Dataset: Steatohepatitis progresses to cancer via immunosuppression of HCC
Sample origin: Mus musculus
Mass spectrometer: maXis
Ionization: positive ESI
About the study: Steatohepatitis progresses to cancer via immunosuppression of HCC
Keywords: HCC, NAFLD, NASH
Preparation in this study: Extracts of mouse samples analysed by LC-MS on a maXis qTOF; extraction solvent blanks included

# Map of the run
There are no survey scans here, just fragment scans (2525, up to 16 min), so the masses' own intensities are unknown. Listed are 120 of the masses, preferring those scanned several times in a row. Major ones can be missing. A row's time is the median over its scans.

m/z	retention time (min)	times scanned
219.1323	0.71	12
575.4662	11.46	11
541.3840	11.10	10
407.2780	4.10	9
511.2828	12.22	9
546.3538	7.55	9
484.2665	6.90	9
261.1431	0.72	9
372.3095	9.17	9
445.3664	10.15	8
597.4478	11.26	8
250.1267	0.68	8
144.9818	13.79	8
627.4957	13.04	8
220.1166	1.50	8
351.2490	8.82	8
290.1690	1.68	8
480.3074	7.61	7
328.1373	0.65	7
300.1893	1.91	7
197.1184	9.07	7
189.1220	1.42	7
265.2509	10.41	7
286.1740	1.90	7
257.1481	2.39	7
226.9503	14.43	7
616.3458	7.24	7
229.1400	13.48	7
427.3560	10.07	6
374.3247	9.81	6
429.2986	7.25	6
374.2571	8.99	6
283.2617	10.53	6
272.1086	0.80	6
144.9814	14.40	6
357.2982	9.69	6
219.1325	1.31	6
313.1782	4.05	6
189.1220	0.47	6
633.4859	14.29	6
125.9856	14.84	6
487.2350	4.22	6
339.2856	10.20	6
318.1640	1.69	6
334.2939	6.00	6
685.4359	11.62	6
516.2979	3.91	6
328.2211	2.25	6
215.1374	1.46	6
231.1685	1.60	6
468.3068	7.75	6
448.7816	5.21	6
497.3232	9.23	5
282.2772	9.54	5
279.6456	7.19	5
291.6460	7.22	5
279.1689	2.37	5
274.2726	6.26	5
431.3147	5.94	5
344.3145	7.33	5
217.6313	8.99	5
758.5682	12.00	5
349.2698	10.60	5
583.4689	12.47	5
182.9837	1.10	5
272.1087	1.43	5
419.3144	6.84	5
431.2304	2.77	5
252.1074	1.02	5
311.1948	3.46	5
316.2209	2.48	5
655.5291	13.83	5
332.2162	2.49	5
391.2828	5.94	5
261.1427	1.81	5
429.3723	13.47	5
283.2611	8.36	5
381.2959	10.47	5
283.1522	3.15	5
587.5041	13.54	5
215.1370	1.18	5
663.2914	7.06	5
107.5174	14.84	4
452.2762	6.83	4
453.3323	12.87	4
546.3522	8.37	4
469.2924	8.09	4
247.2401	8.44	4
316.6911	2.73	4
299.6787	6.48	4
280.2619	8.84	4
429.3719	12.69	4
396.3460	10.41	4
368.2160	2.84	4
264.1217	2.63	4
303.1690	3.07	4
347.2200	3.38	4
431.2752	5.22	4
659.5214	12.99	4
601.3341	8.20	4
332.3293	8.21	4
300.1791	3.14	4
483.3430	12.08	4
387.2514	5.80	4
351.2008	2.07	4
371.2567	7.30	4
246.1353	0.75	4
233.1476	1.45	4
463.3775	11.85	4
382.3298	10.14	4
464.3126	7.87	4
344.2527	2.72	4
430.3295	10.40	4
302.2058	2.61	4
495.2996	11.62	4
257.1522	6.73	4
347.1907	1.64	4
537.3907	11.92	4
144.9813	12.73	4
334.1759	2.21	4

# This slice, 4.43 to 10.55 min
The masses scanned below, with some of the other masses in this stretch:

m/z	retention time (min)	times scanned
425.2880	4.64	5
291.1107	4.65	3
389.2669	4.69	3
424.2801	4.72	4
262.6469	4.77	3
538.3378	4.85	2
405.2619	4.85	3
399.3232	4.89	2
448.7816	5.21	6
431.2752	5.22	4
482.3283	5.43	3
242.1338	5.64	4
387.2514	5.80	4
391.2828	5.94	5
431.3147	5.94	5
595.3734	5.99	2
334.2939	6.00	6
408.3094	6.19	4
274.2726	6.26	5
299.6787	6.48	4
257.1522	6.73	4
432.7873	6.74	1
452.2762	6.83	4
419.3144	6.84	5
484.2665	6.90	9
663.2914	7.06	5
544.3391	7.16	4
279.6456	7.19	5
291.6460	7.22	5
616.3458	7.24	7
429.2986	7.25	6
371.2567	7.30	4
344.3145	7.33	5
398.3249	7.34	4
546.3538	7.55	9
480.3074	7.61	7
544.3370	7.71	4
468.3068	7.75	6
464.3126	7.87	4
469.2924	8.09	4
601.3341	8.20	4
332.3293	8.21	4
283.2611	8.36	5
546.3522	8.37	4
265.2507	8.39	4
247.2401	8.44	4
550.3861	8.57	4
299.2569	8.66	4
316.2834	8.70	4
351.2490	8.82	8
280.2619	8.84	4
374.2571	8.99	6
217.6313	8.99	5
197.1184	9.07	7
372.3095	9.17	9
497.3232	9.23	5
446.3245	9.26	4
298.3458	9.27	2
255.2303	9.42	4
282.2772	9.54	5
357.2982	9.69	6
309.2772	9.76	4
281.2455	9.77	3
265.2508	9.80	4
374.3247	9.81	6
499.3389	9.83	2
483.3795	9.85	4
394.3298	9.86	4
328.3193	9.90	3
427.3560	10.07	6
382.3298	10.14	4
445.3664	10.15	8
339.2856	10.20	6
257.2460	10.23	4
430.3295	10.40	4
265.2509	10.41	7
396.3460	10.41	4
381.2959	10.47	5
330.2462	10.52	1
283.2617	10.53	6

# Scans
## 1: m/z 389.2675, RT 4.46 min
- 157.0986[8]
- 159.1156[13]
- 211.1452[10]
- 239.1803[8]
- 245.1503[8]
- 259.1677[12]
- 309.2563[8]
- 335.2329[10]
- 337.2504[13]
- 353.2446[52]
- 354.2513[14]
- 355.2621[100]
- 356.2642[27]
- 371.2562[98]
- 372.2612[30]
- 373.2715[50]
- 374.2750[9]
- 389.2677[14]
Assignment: Composition C24H37O4+; not identified further.

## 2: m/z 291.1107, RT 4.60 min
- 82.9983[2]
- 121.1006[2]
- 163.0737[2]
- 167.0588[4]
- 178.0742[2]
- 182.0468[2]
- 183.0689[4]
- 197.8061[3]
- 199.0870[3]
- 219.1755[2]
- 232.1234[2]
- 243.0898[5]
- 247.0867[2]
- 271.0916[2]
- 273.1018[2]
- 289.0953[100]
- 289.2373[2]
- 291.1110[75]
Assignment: Tentative composition C18H15N2O2+.

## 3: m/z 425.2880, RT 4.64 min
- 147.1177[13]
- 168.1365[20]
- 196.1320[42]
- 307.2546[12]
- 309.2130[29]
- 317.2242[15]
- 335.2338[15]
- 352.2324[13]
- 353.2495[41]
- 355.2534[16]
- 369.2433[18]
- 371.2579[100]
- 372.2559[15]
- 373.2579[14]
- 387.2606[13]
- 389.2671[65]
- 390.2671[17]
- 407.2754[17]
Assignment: C24H41O6+; most likely C24H40O6 as [M+H]+. No structure assigned.

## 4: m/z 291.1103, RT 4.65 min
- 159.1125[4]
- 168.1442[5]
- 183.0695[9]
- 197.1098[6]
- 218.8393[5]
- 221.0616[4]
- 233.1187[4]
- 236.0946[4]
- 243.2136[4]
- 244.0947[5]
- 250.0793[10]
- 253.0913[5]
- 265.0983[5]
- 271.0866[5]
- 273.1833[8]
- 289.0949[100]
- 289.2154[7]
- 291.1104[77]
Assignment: Tentative composition C18H15N2O2+. A better scan would help confirm this.

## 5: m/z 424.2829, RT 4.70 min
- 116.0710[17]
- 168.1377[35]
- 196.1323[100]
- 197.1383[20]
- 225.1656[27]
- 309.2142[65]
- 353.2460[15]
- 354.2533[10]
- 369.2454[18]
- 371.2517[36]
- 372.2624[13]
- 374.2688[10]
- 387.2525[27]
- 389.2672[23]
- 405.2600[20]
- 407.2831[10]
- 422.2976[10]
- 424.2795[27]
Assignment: Fragments with one fitting formula: 116.0710 C5H10NO2+.

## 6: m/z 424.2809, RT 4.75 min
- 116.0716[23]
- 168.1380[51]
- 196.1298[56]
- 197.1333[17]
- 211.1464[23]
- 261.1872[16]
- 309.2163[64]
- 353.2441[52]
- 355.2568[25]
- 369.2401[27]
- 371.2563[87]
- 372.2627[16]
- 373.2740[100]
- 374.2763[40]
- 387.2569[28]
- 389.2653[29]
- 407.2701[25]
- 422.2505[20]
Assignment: C22H38N3O5+; most likely C22H37N3O5 as [M+H]+. No structure assigned. A better scan would help confirm this. Confidence 0.90.
Assigned peaks:
355.2568 = C19H35N2O4+ (C3H3NO lost)
309.2163 = C17H29N2O3+
211.1464 = C16H19+
196.1298 = C6H18N3O4+
168.1380 = C10H18NO+

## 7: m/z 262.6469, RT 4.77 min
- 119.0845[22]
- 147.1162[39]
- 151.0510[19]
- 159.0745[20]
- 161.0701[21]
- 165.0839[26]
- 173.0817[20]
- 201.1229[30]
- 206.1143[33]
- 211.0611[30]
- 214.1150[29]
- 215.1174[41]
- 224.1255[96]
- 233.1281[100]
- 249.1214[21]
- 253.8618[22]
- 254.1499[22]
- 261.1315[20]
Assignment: Not annotated.

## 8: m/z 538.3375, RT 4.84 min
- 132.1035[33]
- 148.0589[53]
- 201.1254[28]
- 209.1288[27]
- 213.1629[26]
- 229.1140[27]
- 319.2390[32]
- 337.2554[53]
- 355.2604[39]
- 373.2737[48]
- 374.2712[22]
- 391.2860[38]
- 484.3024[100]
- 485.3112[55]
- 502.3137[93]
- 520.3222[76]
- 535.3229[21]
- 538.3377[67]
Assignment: [M+H]+ of C29H47NO8; probably Glu-CA, CC(CCC(=O)NC(CCC(=O)O)C(=O)O)C1CCC2C3C(O)CC4CC(O)CCC4(C)C3CC(O)C12C or a near isomer. Confidence 0.79. Likely class: Steroids and steroid derivatives.
Assigned peaks:
538.3377 = C29H48NO8+ (precursor)
520.3222 = C29H46NO7+ (H2O lost)
502.3137 = C29H44NO6+ (2 H2O lost)
484.3024 = C29H42NO5+ (3 H2O lost)
373.2737 = C24H37O3+
355.2604 = C24H35O2+
337.2554 = C17H37O6+
213.1629 = C16H21+
201.1254 = C14H17O+
148.0589 = C5H10NO4+
Ranked candidates for C29H47NO8 [M+H]+:
Glu-CA, CC(CCC(=O)NC(CCC(=O)O)C(=O)O)C1CCC2C3C(O)CC4CC(O)CCC4(C)C3CC(O)C12C (0.19)
something else (0.81)

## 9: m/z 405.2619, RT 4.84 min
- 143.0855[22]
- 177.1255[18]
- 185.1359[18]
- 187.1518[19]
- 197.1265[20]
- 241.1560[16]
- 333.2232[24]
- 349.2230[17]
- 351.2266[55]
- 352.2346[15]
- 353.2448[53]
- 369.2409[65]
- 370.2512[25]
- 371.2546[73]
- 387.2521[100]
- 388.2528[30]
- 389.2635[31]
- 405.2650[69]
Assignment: C24H37O5+; most likely C24H36O5 as [M+H]+. No structure assigned.

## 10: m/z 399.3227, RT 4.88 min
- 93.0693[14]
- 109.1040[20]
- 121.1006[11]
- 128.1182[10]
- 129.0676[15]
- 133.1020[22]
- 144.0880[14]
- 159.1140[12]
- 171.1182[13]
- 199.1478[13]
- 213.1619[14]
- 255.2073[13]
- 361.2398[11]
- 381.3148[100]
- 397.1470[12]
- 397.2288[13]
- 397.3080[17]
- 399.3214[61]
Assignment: Composition C27H43O2+; not identified further. Confidence 0.92.
Assigned peaks:
399.3214 = C27H43O2+ (precursor)
381.3148 = C27H41O+ (H2O lost)
255.2073 = C19H27+
213.1619 = C16H21+
199.1478 = C15H19+
121.1006 = C9H13+
93.0693 = C7H9+
Ranked candidates:
epoxy-7alpha-hydroxycholesterol, CC(CCC1OC1(C)C)C1CCC2C3C(O)C=C4CC(O)CCC4(C)C3CCC12C as [M+H-H2O]+ (0.18)
Secalciferol, C=C1CCC(O)CC1=CC=C1CCCC2(C)C1CCC2C(C)CCC(O)C(C)(C)O as [M+H-H2O]+ (0.12)
Inonotusane C, CC(C=CC=O)C1CCC2(C)C3=C(CCC12C)C1(C)CCC(O)C(C)(C)C1CC3 as [M+H]+ (0.03)
C=C1CCC(O)CC1=CC=C1CCCC2(C)C1CCC2C(C)CCCC(C)(O)CO as [M+H-H2O]+ (0.03)
something else (0.64)

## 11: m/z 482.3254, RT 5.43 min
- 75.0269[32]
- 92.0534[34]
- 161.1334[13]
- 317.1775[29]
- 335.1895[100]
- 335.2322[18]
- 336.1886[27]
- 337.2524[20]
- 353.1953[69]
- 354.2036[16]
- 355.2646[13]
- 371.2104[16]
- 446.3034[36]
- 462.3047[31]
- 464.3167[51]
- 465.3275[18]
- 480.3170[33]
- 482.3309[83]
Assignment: C27H48NO4S+; most likely C27H47NO4S as [M+H]+. No structure assigned. Confidence 0.93.
Assigned peaks:
482.3309 = C27H48NO4S+ (precursor)
464.3167 = C27H46NO3S+ (H2O lost)
446.3034 = C27H44NO2S+ (2 H2O lost)
355.2646 = C21H39O2S+
317.1775 = C16H29O4S+
92.0534 = C3H10NS+
75.0269 = C3H7S+
Ranked candidates for C27H47NO4S [M+H]+:
CSCCNC(=O)CCC(C)C1CCC2C3C(O)C(O)C4CC(O)CCC4(C)C3CCC12C (0.26)
CSCCNC(=O)CCC(C)C1CCC2C3C(O)CC4CC(O)CCC4(C)C3CC(O)C12C (0.11)
CSCCNC1CCC2(C)C(C1)CC(O)C1C2CC(O)C2(C)C(C(C)CCC(=O)O)CCC12 (0.07)
something else (0.56)

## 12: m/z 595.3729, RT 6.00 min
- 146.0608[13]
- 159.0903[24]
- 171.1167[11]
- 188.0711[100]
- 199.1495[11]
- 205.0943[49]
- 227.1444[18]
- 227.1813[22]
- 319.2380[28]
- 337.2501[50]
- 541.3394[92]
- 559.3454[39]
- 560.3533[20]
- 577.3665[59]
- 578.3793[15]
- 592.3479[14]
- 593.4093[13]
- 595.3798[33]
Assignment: [M+H]+ of C35H50N2O6; best candidate, uncertain: Trp-CA, CC(CCC(=O)NC(Cc1c[nH]c2ccccc12)C(=O)O)C1CCC2C3C(O)CC4CC(O)CCC4(C)C3CC(O)C12C. Confidence 0.67. Likely class: Steroids and steroid derivatives.
Assigned peaks:
559.3454 = C35H47N2O4+ (2 H2O lost)
541.3394 = C35H45N2O3+ (3 H2O lost)
337.2501 = C24H33O+
205.0943 = C11H13N2O2+
188.0711 = C11H10NO2+
171.1167 = C13H15+
159.0903 = C10H11N2+
Ranked candidates for C35H50N2O6 [M+H]+:
Trp-CA, CC(CCC(=O)NC(Cc1c[nH]c2ccccc12)C(=O)O)C1CCC2C3C(O)CC4CC(O)CCC4(C)C3CC(O)C12C (0.67)
CC(CCC(=O)n1cc(CC(N)C(=O)O)c2ccccc21)C1CCC2C3C(O)CC4CC(O)CCC4(C)C3CC(O)C12C (0.04)
something else (0.29)

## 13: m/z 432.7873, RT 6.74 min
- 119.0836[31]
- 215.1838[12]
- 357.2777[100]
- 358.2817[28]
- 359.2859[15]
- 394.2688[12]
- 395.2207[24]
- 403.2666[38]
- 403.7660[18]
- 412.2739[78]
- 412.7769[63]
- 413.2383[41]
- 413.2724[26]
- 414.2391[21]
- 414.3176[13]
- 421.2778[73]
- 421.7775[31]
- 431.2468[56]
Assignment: No confident match or formula.

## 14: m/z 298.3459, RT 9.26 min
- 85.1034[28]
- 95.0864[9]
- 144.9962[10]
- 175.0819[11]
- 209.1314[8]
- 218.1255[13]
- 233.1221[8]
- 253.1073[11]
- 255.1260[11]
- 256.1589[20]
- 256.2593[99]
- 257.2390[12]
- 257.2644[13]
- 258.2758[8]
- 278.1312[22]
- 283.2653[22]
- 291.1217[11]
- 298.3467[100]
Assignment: Fragments with one fitting formula: 95.0864 C7H11+.

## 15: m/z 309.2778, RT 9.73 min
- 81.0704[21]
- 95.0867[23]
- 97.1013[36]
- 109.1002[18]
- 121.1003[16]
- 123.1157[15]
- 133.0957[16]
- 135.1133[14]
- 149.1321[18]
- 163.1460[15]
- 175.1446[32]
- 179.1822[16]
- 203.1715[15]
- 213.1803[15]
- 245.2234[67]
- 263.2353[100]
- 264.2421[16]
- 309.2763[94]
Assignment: Probably FA 18:2 ethyl ester, C20H36O2, as [M+H]+. Confidence 0.75.
Assigned peaks:
309.2763 = C20H37O2+ (precursor)
263.2353 = C18H31O+ (C2H6O lost)
245.2234 = C18H29+
163.1460 = C12H19+
149.1321 = C11H17+
123.1157 = C9H15+
121.1003 = C9H13+
109.1002 = C8H13+
97.1013 = C7H13+
81.0704 = C6H9+

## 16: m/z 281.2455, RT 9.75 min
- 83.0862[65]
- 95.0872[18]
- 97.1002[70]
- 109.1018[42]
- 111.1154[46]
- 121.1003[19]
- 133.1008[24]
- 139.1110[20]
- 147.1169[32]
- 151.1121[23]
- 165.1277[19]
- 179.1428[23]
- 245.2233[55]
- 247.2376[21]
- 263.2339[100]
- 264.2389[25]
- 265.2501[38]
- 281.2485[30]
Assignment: C18H33O2+; most likely C18H32O2 as [M+H]+. No structure assigned. Confidence 0.80.
Assigned peaks:
281.2485 = C18H33O2+ (precursor)
263.2339 = C18H31O+ (H2O lost)
245.2233 = C18H29+ (2 H2O lost)
179.1428 = C12H19O+
165.1277 = C11H17O+
151.1121 = C10H15O+
147.1169 = C11H15+
139.1110 = C9H15O+
133.1008 = C10H13+
121.1003 = C9H13+
111.1154 = C8H15+
109.1018 = C8H13+
97.1002 = C7H13+
83.0862 = C6H11+

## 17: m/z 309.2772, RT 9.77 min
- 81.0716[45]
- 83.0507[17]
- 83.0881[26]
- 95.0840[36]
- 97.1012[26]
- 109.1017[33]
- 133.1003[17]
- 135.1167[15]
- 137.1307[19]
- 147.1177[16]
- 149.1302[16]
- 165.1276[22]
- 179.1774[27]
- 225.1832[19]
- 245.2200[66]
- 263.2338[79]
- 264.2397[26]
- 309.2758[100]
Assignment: C20H37O2+; most likely C20H36O2 as [M+H]+. No structure assigned.

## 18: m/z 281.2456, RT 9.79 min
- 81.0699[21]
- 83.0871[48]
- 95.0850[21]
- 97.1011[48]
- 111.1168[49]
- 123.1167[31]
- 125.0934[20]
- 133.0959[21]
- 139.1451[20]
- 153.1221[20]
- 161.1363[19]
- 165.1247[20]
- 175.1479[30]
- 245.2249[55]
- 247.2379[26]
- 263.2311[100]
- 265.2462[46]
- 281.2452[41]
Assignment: Composition C18H33O2+; not identified further.

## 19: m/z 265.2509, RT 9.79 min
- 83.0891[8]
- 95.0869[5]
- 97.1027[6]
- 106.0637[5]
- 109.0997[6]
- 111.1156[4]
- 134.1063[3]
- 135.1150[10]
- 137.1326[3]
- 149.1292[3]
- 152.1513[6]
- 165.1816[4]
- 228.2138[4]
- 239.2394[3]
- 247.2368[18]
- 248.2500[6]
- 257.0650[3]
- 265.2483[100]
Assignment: Fragments with one fitting formula: 137.1326 C10H17+, 111.1156 C8H15+.

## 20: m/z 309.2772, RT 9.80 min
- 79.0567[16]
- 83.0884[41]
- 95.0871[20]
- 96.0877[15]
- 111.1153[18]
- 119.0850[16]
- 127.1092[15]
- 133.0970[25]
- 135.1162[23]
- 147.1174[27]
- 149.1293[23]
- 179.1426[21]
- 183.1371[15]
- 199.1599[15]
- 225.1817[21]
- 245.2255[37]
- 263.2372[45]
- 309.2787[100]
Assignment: Composition C20H37O2+; not identified further.

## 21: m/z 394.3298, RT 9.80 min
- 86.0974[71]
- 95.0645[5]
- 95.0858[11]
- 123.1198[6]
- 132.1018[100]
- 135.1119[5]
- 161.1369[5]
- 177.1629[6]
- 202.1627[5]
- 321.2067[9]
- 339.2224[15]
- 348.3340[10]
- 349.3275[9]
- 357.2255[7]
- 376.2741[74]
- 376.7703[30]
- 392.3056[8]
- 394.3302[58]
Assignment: C24H44NO3+; most likely C24H43NO3 as [M+H]+. No structure assigned. Confidence 0.86.
Assigned peaks:
394.3302 = C24H44NO3+ (precursor)
177.1629 = C13H21+
132.1018 = C6H14NO2+
95.0858 = C7H11+
86.0974 = C5H12N+

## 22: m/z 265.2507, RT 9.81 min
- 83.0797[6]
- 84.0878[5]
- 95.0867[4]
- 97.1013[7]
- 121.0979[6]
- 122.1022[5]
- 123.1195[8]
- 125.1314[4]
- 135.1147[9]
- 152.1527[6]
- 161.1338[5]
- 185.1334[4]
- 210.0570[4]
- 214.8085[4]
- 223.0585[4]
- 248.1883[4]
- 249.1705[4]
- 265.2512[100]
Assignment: Tentative composition C18H33O+. May be an in-source fragment.

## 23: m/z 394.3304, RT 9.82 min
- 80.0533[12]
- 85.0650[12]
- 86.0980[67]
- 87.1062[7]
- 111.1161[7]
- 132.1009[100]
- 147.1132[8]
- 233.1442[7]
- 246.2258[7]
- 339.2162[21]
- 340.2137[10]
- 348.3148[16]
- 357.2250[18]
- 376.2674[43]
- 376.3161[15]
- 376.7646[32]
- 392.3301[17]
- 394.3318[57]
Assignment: C24H44NO3+; most likely C24H43NO3 as [M+H]+. No structure assigned. Much of the strong signal is not assigned to this ion.

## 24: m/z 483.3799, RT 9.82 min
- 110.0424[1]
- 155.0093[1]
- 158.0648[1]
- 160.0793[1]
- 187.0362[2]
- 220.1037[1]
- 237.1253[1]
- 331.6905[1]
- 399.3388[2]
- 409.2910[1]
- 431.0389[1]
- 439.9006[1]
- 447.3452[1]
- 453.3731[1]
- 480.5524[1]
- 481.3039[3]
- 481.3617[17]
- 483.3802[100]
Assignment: Tentative composition C30H52NaO3+. A better scan would help confirm this.

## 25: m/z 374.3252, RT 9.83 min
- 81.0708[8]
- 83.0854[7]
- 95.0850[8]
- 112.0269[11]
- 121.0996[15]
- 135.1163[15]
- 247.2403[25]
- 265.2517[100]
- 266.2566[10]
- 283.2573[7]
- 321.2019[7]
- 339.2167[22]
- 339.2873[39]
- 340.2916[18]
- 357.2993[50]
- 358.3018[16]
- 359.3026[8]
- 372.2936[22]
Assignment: Probably MG 18:1, C21H40O4, as [M+NH4]+. Confidence 0.90.
Assigned peaks:
357.2993 = C21H41O4+ (NH3 lost)
339.2873 = C21H39O3+ (H2O + NH3 lost)
265.2517 = C18H33O+
247.2403 = C18H31+
135.1163 = C10H15+
121.0996 = C9H13+
95.0850 = C7H11+
83.0854 = C6H11+
81.0708 = C6H9+

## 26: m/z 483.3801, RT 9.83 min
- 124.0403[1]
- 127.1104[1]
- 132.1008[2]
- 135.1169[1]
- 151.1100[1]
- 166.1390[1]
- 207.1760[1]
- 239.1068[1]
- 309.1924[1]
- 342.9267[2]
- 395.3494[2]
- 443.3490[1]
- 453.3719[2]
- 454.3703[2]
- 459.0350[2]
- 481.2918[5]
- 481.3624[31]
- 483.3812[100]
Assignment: Tentative composition C30H52NaO3+. A better scan would help confirm this.

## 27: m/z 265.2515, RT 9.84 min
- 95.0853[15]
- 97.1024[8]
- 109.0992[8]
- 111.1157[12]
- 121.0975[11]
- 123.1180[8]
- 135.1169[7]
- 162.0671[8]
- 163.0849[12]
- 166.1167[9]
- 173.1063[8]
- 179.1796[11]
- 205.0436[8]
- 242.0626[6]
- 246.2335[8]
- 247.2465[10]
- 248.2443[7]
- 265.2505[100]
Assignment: Composition C18H33O+; not identified further. May be an in-source fragment.

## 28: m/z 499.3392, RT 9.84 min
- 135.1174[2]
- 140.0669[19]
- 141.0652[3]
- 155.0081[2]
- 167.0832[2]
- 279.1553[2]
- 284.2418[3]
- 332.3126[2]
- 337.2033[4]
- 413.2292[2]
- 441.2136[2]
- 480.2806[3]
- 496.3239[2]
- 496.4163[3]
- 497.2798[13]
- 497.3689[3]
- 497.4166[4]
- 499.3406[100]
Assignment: Fragments with one fitting formula: 135.1174 C10H15+.

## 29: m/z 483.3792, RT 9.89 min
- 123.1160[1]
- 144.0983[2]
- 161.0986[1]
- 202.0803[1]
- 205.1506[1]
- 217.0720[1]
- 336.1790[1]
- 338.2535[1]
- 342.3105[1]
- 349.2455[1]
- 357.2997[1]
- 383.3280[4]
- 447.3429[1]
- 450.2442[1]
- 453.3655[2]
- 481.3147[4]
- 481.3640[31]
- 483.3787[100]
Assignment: Tentative composition C30H52NaO3+. A better scan would help confirm this.

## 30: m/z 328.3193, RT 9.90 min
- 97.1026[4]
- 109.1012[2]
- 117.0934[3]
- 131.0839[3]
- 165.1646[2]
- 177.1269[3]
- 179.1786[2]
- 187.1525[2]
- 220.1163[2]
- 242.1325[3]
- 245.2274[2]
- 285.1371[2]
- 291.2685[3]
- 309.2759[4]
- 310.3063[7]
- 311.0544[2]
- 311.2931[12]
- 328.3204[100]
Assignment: [M+H]+ of C20H41NO2; a weak lead is NAE 18:0, CCCCCCCCCCCCCCCCCC(=O)NCCO or something close to it.

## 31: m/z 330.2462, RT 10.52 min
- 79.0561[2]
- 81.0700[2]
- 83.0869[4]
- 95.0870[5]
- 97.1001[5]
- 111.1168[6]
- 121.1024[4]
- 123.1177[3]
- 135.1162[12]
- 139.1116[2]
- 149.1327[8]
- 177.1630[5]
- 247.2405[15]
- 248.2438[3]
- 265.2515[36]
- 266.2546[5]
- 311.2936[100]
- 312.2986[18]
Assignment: Fragments with one fitting formula: 111.1168 C8H15+.

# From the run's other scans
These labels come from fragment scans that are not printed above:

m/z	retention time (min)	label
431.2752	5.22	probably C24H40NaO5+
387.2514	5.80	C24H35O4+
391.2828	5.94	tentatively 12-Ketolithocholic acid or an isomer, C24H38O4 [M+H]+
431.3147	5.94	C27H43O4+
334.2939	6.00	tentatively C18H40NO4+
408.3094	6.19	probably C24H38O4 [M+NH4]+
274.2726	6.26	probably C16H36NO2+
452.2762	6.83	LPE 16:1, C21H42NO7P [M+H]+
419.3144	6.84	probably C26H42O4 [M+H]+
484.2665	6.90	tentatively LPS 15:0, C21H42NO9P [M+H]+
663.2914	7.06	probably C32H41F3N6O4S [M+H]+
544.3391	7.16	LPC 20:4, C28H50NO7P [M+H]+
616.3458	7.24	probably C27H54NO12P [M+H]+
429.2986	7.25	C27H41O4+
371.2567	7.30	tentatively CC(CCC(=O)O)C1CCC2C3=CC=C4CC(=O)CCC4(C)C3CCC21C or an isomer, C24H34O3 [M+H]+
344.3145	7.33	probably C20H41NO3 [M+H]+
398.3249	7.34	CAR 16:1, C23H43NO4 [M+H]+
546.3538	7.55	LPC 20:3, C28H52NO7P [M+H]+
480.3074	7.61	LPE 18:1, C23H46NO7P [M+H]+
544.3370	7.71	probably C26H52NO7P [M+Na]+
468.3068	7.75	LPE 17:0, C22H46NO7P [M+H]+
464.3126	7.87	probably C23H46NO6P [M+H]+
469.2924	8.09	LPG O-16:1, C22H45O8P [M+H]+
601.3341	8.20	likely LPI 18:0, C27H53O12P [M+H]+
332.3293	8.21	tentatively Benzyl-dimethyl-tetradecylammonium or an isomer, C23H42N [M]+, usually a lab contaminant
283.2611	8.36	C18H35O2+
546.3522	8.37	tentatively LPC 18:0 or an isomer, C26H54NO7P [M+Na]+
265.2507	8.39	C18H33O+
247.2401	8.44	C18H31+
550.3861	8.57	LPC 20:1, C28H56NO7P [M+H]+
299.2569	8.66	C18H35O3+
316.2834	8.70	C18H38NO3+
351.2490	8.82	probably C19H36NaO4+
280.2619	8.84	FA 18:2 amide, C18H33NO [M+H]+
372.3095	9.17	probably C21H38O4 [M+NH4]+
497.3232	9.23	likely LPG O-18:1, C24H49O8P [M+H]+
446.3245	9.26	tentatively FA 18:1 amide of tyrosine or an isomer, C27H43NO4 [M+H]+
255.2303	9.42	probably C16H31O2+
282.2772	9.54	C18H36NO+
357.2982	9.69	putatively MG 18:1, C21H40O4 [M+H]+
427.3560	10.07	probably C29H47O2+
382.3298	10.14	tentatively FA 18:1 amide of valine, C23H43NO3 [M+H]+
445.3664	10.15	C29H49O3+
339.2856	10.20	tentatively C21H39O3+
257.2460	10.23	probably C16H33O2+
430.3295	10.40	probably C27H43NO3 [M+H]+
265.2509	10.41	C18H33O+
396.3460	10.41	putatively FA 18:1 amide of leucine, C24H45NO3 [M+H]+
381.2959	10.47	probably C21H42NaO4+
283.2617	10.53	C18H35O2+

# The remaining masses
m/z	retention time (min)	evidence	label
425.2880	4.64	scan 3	probably C24H40O6 [M+H]+
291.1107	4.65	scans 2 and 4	tentatively C18H15N2O2+
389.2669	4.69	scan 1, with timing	probably [M+H-2H2O]+ of the molecule that gives 425.2880 (C24H40O6)
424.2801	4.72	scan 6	probably C22H37N3O5 [M+H]+
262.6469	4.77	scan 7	unknown
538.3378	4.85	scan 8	likely Glu-CA or an isomer, C29H47NO8 [M+H]+
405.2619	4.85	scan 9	probably C24H36O5 [M+H]+
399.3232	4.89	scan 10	C27H43O2+
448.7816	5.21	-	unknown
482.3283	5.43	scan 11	probably C27H47NO4S [M+H]+
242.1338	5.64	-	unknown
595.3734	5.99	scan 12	tentatively Trp-CA, C35H50N2O6 [M+H]+
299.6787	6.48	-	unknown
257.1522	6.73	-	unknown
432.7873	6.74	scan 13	unknown
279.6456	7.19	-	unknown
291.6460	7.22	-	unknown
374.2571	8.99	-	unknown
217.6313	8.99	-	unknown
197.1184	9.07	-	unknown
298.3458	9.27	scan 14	unknown
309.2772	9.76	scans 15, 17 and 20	likely FA 18:2 ethyl ester, C20H36O2 [M+H]+
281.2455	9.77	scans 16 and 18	probably C18H32O2 [M+H]+
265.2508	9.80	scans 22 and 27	tentatively C18H33O+
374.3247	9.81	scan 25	likely MG 18:1, C21H40O4 [M+NH4]+
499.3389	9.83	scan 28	unknown
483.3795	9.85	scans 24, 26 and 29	tentatively C30H52NaO3+
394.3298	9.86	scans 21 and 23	probably C24H43NO3 [M+H]+
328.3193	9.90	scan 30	tentatively NAE 18:0 or an isomer, C20H41NO2 [M+H]+
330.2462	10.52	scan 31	unknown

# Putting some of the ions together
- At 4.64 min, 2 masses probably come from one molecule, C24H40O6: 425.2880 [M+H]+ and 389.2669 [M+H-2H2O]+.